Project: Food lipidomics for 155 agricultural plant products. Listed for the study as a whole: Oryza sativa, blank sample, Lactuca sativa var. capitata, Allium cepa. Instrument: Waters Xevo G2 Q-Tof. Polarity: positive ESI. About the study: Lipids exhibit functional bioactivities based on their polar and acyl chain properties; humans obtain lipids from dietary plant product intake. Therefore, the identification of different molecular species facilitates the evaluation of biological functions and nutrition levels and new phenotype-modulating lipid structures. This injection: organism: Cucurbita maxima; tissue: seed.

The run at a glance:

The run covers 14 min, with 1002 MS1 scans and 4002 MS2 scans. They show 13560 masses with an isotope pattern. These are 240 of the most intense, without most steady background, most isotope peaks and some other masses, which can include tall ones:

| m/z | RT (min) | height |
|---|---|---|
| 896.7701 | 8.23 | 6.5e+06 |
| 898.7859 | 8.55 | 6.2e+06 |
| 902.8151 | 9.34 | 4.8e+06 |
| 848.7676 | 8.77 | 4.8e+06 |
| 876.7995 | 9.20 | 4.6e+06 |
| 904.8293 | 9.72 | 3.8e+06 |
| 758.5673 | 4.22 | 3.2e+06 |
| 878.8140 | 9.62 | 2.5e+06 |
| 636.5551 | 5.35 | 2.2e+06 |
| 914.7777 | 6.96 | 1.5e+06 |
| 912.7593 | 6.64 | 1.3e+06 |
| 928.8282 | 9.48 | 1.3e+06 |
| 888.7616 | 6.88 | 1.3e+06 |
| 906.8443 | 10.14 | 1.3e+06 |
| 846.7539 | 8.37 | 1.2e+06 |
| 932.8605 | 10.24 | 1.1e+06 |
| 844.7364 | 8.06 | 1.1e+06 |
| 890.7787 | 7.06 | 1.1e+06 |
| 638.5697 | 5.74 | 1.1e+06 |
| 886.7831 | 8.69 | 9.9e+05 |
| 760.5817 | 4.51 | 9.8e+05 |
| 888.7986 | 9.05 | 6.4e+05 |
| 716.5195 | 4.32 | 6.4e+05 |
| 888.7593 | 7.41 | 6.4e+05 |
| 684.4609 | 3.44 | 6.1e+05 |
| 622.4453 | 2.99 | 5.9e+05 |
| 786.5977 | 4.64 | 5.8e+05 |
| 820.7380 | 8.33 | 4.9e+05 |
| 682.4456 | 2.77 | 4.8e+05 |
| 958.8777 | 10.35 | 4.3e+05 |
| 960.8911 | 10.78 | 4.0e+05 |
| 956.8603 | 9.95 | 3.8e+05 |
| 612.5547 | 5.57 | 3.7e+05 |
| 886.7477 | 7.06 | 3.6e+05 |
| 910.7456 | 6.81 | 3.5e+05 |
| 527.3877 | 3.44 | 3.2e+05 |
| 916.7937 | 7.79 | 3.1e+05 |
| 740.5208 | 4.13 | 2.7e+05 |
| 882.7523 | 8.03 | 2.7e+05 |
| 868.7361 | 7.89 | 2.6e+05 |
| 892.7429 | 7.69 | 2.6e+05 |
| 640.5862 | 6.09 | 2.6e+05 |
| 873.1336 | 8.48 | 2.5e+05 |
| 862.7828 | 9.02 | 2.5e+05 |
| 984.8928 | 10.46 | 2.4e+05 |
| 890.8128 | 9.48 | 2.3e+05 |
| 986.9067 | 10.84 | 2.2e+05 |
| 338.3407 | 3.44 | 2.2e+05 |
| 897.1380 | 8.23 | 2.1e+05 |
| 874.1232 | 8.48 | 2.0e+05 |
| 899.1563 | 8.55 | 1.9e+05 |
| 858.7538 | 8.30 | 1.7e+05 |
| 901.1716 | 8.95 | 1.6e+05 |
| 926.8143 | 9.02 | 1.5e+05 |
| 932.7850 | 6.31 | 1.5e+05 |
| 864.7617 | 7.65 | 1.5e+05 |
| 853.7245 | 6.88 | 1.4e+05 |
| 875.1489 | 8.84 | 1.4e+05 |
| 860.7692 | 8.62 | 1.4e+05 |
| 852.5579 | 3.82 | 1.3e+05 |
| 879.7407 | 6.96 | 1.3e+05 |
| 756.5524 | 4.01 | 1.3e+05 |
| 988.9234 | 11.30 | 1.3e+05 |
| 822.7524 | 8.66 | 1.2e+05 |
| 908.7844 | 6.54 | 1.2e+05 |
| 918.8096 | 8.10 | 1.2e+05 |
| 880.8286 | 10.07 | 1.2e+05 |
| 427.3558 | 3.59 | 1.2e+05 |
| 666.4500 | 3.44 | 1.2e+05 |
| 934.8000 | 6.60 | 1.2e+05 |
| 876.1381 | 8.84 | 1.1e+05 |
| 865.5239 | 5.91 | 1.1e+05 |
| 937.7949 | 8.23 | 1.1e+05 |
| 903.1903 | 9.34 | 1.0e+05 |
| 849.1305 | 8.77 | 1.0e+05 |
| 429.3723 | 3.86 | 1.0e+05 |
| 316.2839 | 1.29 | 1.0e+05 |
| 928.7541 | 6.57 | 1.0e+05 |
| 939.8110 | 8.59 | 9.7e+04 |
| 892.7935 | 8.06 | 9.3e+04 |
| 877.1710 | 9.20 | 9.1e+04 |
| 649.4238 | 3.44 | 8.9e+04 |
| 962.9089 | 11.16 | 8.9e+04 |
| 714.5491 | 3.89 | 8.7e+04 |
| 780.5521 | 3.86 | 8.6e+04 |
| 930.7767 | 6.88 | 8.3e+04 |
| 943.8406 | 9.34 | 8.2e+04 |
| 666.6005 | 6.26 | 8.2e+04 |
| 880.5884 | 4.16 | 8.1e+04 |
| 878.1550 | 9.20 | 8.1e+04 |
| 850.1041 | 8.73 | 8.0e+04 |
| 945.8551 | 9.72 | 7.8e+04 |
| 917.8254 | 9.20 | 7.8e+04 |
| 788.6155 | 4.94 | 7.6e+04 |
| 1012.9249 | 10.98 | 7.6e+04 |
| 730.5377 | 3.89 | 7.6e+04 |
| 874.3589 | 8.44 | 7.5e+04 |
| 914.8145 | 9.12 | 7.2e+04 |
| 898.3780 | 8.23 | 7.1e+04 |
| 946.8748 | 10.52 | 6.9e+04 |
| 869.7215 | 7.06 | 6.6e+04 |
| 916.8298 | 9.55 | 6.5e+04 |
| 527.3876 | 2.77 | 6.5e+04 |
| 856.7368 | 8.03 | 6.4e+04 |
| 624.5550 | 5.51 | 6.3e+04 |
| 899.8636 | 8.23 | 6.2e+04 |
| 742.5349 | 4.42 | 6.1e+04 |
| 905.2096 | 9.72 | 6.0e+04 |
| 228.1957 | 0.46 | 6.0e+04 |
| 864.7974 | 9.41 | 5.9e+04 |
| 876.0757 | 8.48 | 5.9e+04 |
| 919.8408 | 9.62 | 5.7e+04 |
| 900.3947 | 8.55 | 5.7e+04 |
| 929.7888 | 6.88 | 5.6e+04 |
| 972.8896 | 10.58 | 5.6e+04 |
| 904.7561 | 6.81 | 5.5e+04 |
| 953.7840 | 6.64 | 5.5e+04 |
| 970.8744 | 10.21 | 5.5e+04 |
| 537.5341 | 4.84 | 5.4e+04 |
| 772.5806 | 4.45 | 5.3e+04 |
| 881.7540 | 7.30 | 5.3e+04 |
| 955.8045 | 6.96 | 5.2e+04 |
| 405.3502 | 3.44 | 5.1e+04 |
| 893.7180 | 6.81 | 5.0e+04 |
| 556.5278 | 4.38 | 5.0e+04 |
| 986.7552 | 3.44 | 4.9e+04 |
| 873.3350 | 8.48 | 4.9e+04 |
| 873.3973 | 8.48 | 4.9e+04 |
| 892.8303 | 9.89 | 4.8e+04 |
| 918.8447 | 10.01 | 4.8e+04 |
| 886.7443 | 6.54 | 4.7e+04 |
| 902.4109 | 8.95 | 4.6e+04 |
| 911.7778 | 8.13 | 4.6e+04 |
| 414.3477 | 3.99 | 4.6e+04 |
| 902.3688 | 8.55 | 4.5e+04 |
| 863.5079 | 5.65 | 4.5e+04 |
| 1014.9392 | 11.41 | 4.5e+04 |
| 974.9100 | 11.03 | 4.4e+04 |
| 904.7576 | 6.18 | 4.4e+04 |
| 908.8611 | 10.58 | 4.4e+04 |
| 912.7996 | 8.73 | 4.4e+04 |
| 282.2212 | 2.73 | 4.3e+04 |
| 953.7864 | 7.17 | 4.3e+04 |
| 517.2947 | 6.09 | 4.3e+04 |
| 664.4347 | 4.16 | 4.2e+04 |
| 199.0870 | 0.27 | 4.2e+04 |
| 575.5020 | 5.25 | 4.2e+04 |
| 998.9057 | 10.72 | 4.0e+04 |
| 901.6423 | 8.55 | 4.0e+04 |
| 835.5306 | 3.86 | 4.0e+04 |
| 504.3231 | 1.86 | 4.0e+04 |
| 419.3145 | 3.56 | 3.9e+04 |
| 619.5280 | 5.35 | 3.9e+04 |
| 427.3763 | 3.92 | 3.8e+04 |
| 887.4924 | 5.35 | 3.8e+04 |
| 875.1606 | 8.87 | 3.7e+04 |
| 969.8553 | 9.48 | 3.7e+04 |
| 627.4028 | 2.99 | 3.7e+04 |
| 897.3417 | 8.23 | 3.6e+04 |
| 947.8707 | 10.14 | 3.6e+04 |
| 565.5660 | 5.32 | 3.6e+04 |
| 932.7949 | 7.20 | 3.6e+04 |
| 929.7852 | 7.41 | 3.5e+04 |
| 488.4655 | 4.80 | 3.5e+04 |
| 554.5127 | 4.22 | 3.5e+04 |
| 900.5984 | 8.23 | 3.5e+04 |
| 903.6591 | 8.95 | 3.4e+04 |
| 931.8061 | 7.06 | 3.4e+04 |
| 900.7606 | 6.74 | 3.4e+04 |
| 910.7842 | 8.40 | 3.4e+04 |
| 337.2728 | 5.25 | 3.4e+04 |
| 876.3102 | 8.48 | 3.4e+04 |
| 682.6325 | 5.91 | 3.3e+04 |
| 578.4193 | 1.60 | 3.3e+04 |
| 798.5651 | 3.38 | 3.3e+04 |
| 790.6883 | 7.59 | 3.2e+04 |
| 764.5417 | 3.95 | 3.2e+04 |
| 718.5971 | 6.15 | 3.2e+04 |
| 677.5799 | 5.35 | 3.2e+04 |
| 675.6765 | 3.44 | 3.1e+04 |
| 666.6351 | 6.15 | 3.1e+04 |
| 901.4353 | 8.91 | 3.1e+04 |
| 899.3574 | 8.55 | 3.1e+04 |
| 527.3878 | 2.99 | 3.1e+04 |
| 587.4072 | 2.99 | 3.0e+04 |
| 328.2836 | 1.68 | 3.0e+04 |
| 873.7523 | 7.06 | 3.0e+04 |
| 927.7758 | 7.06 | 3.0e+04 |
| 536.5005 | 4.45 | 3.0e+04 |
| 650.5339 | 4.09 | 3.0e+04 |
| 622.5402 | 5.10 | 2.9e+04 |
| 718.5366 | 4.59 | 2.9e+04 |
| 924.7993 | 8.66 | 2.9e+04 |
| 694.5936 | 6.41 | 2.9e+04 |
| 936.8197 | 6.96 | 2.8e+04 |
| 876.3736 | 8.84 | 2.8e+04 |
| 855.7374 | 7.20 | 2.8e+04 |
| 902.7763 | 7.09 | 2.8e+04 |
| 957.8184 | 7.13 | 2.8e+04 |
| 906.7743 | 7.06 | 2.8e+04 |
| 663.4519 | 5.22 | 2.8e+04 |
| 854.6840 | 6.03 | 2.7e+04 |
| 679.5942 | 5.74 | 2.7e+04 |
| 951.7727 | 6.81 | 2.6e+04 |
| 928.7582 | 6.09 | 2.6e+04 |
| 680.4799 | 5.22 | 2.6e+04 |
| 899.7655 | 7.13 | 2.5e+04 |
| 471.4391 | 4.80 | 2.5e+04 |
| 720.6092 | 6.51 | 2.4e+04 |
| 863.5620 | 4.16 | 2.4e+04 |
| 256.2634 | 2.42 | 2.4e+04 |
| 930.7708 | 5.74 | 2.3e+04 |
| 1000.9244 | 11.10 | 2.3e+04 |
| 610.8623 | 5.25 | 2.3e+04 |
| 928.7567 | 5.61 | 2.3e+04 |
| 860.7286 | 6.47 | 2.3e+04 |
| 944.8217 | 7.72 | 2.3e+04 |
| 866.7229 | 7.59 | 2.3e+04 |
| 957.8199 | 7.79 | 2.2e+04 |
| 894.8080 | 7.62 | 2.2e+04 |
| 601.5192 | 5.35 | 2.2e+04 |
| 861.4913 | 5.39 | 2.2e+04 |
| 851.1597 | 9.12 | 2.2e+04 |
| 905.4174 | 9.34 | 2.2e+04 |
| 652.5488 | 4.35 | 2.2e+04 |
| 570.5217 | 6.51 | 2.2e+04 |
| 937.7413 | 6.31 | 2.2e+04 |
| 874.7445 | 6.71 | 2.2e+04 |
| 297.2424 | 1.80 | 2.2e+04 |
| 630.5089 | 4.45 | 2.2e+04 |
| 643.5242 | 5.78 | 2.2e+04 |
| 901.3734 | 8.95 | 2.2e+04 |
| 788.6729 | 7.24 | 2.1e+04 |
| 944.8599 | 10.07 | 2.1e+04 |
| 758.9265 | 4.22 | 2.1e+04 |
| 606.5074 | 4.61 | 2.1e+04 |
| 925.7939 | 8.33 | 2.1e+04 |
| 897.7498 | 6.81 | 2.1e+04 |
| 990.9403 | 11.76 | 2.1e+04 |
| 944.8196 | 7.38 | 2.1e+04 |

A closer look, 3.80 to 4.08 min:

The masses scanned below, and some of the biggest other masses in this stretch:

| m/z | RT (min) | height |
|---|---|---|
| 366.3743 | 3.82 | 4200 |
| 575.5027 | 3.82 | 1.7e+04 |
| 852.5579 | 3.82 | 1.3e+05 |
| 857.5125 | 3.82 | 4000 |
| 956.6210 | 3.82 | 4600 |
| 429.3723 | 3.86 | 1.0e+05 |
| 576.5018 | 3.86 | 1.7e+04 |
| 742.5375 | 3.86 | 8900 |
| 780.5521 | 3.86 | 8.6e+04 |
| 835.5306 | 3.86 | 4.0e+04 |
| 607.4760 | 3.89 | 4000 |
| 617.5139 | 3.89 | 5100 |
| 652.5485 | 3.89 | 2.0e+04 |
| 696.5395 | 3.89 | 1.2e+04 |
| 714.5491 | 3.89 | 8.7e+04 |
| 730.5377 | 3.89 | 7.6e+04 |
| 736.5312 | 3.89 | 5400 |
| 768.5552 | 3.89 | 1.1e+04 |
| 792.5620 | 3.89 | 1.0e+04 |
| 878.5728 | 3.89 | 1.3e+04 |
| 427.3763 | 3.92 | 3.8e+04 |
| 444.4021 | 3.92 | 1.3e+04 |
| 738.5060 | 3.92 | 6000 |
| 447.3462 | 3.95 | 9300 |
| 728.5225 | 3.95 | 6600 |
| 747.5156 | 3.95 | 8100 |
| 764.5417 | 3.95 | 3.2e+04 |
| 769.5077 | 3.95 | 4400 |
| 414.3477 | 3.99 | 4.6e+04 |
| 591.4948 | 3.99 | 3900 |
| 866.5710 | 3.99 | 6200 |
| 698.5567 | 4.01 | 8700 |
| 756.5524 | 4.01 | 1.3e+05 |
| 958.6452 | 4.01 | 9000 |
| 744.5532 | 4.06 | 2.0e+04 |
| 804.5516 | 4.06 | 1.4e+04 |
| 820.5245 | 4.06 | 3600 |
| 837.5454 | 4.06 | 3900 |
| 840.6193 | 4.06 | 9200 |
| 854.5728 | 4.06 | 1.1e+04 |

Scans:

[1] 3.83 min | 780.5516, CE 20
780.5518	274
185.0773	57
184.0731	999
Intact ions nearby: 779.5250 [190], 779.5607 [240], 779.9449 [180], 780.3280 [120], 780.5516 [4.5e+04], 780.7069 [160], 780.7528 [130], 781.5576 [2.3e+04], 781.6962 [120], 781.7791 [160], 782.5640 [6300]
Likely formula C44H78NO8P ([M+H]+, ion C44H79NO8P+). Estimated probability 0.99. Likely class: Glycerophospholipids.
Annotated peaks: 184.0731 C5H15NO4P+; 780.5518 precursor

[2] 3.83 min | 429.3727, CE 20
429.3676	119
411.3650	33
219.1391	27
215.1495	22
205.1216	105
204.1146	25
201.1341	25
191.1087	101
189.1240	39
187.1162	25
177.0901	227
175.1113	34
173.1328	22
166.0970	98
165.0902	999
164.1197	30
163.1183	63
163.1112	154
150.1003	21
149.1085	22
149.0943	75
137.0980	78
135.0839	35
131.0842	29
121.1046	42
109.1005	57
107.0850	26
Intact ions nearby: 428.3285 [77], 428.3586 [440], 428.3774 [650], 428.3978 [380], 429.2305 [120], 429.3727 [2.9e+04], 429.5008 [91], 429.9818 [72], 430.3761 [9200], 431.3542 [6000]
Ion formula C29H49O2+; adduct and structure open. Estimated probability 0.96. Likely class: Prenol lipids.
Annotated peaks: 109.1005 C8H13+; 163.1112 C11H15O+; 165.0902 C10H13O2+; 177.0901 C11H13O2+; 205.1216 C13H17O2+; 429.3676 precursor

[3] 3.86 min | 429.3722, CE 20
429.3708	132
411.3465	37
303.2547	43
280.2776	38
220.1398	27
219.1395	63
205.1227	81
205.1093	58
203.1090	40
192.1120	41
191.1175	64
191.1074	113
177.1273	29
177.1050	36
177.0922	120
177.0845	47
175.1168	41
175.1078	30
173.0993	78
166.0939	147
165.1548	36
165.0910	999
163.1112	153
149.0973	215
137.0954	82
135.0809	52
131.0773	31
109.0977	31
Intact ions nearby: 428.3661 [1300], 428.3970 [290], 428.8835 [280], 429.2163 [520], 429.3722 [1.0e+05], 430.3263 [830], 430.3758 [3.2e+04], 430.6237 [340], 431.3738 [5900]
Ion formula C29H49O2+; adduct and structure open. Estimated probability 0.97.
Annotated peaks: 135.0809 C9H11O+; 137.0954 C9H13O+; 149.0973 C10H13O+; 163.1112 C11H15O+; 165.0910 C10H13O2+; 177.0922 C11H13O2+; 191.1074 C12H15O2+; 205.1227 C13H17O2+; 219.1395 C14H19O2+; 429.3708 precursor

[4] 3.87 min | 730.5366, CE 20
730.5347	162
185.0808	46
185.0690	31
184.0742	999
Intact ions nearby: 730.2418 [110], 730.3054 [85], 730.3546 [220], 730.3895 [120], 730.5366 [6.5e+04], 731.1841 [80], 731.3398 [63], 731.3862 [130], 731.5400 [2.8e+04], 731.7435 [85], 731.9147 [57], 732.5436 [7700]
PC 32:2, C40H76NO8P, [M+H]+; phosphatidylcholine by its class-specific fragments. Only the total of carbons and double bonds is known.
Annotated peaks: 184.0742 C5H15NO4P+; 185.0808 C9H13O4+; 730.5347 precursor

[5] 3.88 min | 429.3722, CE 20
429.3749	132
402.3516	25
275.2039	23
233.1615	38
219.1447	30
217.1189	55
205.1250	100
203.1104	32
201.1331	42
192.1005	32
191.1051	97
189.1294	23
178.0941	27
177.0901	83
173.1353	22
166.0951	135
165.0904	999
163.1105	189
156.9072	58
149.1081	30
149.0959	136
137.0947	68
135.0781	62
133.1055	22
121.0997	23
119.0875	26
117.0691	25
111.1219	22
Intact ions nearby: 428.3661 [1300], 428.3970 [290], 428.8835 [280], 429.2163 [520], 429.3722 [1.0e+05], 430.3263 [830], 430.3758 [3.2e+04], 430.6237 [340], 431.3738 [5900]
Ion formula C29H49O2+; adduct and structure open. Estimated probability 0.96.
Annotated peaks: 149.0959 C10H13O+; 165.0904 C10H13O2+; 177.0901 C11H13O2+; 429.3749 precursor

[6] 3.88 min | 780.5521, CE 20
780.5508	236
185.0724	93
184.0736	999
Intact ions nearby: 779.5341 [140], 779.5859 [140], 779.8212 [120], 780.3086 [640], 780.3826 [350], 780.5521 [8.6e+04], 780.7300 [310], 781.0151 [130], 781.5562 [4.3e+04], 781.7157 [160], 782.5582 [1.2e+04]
Likely formula C44H78NO8P ([M+H]+, ion C44H79NO8P+). Estimated probability 0.99. Likely class: Glycerophospholipids.
Annotated peaks: 184.0736 C5H15NO4P+; 780.5508 precursor

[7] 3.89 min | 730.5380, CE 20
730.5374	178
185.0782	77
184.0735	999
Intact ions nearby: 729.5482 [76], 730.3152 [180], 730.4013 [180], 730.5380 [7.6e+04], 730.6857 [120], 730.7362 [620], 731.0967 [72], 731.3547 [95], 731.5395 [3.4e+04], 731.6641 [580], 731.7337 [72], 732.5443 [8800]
Ion formula C40H77NO8P+; adduct and structure open. Estimated probability 1.00. Likely class: Glycerophospholipids.
Annotated peaks: 184.0735 C5H15NO4P+; 730.5374 precursor

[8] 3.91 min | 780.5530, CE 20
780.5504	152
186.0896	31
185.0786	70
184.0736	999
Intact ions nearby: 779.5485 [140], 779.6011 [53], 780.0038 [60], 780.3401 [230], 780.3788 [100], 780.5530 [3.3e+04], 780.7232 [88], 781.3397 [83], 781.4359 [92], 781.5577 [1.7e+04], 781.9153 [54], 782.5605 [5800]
[M+H]+ of PC 36:5, C44H78NO8P (rule-based lipid annotation).
Annotated peaks: 184.0736 C5H15NO4P+; 780.5504 precursor

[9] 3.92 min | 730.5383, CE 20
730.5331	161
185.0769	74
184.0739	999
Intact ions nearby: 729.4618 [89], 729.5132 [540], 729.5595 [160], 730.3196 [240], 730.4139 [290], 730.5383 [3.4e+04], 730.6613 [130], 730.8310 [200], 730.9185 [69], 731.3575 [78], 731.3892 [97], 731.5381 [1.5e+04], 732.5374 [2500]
Ion formula C40H77NO8P+; adduct and structure open. Estimated probability 1.00. Likely class: Glycerophospholipids.
Annotated peaks: 184.0739 C5H15NO4P+; 730.5331 precursor

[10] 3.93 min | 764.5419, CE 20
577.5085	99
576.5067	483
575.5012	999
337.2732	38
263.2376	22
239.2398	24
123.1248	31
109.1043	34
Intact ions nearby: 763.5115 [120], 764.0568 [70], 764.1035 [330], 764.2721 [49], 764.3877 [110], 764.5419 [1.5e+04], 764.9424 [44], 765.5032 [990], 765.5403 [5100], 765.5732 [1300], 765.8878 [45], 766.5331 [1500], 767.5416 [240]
[M+NH4]+ of PG 34:2, C40H75O10P (rule-based lipid annotation).
Annotated peaks: 575.5012 C37H67O4+

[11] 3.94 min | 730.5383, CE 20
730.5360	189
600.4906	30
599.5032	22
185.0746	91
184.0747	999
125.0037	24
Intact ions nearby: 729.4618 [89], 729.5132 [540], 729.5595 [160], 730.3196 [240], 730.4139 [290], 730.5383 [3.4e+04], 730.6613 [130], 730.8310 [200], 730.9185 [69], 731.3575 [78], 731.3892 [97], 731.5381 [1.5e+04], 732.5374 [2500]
Lipid: PC 32:2 (C40H76NO8P, [M+H]+). Only the total of carbons and double bonds is known.

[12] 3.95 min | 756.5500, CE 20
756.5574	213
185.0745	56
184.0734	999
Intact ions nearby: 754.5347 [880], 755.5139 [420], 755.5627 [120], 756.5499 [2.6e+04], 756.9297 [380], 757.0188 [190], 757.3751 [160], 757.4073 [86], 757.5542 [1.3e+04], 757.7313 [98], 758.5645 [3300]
Likely formula C42H78NO8P ([M+H]+, ion C42H79NO8P+). Estimated probability 0.98. Likely class: Glycerophospholipids.
Annotated peaks: 184.0734 C5H15NO4P+; 756.5574 precursor

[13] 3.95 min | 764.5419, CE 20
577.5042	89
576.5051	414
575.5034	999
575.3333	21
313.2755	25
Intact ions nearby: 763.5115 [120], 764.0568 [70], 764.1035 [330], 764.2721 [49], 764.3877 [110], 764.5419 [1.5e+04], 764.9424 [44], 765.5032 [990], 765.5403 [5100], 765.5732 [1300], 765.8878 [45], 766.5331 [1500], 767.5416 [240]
[M+NH4]+ of PG 34:2, C40H75O10P (rule-based lipid annotation). Sum composition; the individual chains are not resolved.
Annotated peaks: 575.5034 C37H67O4+; 577.5042 C33H69O7+

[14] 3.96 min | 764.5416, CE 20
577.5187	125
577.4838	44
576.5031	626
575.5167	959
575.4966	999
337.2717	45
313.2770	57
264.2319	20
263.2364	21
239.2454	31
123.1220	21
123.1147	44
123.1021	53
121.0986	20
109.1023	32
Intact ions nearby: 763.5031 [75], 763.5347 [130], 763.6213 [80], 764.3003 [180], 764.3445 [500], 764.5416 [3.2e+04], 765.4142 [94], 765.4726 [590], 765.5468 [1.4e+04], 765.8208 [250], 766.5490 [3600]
Likely formula C40H75O10P ([M+NH4]+, ion C40H79NO10P+). Estimated probability 0.91. Likely class: Glycerophospholipids.
Annotated peaks: 337.2717 C21H37O3+; 575.5167 C34H72O4P+; 577.4838 C36H65O5+; 577.5187 C37H69O4+

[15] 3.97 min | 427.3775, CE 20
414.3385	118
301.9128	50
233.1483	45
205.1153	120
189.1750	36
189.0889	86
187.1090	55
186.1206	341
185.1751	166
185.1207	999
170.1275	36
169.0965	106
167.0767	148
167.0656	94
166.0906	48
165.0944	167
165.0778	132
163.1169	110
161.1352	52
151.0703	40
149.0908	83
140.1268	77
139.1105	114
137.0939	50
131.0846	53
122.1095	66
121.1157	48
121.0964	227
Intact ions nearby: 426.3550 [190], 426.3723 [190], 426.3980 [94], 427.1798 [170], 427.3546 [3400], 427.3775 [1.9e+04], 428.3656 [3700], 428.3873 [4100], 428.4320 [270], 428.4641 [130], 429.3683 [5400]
Ion formula probably C26H51O4+. Some main peaks are unassigned, so the spectrum may be mixed.

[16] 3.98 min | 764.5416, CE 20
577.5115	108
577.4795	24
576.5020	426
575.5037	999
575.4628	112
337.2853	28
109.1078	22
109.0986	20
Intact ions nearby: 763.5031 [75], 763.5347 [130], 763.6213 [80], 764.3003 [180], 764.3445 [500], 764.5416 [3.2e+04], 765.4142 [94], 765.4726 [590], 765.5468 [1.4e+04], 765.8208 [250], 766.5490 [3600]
Ion formula probably C40H79NO10P+. Estimated probability 0.86. Likely class: Glycerophospholipids.
Annotated peaks: 575.5037 C37H67O4+; 576.5020 C36H66NO4+

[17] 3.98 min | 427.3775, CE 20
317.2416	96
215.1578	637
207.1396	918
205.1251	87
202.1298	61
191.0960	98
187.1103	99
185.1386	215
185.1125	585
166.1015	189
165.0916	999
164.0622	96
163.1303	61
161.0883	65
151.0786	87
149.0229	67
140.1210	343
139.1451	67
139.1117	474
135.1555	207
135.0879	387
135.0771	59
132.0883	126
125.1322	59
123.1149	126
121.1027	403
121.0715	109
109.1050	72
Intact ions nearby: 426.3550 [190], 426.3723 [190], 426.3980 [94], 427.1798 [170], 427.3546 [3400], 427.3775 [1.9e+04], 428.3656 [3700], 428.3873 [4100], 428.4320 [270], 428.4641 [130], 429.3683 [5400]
Ion formula probably C26H51O4+. Some main peaks are unassigned, so the spectrum may be mixed.

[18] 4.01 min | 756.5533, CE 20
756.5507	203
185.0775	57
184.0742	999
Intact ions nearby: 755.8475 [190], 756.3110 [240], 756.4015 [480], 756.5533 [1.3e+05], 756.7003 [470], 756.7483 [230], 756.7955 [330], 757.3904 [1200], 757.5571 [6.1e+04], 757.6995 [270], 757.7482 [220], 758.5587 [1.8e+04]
Likely formula C42H78NO8P ([M+H]+, ion C42H79NO8P+). Estimated probability 0.98. Likely class: Glycerophospholipids.
Annotated peaks: 184.0742 C5H15NO4P+; 756.5507 precursor

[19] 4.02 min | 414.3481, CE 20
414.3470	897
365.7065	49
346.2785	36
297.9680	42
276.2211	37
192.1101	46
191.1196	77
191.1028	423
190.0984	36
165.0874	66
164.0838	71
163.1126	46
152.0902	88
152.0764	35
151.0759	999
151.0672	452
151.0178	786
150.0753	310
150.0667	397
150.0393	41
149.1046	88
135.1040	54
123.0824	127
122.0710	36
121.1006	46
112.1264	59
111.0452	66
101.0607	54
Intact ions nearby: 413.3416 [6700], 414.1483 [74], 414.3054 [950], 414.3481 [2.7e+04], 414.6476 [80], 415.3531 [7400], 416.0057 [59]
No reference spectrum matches. Candidate ion formulas, none certain: C24H49NO2P+ 0.09. Small ions: 111.0452 C6H7O2+, 101.0607 C5H9O2+.

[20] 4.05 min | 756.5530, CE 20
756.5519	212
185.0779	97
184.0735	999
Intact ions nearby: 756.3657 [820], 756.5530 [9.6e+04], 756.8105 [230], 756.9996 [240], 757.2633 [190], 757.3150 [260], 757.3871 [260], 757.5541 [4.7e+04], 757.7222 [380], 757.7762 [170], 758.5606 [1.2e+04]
Likely formula C42H78NO8P ([M+H]+, ion C42H79NO8P+). Estimated probability 0.95. Likely class: Glycerophospholipids.
Annotated peaks: 184.0735 C5H15NO4P+; 756.5519 precursor

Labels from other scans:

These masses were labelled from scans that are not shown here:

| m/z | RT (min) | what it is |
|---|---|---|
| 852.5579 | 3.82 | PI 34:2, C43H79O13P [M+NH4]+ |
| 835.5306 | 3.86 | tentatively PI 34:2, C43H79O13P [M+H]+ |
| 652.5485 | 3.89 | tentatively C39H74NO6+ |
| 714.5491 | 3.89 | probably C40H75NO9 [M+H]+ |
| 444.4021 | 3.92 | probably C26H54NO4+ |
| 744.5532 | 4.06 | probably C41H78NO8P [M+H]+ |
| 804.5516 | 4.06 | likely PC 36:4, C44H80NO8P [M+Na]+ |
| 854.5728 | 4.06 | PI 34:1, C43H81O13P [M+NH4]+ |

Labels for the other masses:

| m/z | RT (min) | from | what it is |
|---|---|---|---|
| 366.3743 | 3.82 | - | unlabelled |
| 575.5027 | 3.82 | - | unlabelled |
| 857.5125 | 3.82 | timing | probably [M+Na]+ of the molecule that gives 852.5579 (PI 34:2) |
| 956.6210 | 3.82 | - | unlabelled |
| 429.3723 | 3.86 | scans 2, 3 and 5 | C29H49O2+ |
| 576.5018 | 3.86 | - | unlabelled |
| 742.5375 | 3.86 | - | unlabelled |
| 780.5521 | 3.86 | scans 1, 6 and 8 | PC 36:5, C44H78NO8P [M+H]+ |
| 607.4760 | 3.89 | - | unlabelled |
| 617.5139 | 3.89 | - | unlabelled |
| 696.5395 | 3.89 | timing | probably [M+H-H2O]+ of the molecule that gives 714.5491 (C40H75NO9) |
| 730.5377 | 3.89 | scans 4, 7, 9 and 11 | PC 32:2, C40H76NO8P [M+H]+ |
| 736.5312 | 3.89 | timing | probably [M+Na]+ of the molecule that gives 714.5491 (C40H75NO9) |
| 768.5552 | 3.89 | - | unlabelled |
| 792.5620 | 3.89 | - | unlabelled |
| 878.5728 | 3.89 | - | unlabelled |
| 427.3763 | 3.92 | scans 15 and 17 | tentatively C26H51O4+ (the spectrum may be mixed) |
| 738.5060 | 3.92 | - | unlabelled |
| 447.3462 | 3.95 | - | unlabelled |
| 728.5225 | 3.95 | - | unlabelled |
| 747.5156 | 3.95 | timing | probably [M+H]+ of the molecule that gives 764.5417 (PG 34:2 or its isomer BMP) |
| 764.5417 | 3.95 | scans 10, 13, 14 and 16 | PG 34:2 or its isomer BMP, C40H75O10P [M+NH4]+ |
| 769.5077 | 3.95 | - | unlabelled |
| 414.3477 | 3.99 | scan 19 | unlabelled |
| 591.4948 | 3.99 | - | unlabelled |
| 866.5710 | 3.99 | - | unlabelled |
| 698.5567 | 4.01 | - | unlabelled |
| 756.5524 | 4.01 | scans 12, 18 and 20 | probably C42H78NO8P [M+H]+ |
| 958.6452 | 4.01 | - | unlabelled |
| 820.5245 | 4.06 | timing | probably [M+K]+ of the molecule that gives 804.5516 (likely PC 36:4) |
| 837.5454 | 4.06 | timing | probably [M+H]+ of the molecule that gives 854.5728 (PI 34:1) |
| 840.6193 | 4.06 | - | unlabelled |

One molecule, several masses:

- At 3.82 min, 2 masses probably come from one molecule, PI 34:2 (C43H79O13P): 852.5579 [M+NH4]+ and 857.5125 [M+Na]+.
- At 3.89 min, 3 masses probably come from one molecule, C40H75NO9: 714.5491 [M+H]+, 736.5312 [M+Na]+ and 696.5395 [M+H-H2O]+.
- At 3.95 min, 2 masses probably come from one molecule, PG 34:2 or its isomer BMP (C40H75O10P): 764.5417 [M+NH4]+ and 747.5156 [M+H]+.
- At 4.06 min, 2 masses probably come from one molecule, likely PC 36:4 (C44H80NO8P): 804.5516 [M+Na]+ and 820.5245 [M+K]+.
- At 4.06 min, 2 masses probably come from one molecule, PI 34:1 (C43H81O13P): 854.5728 [M+NH4]+ and 837.5454 [M+H]+.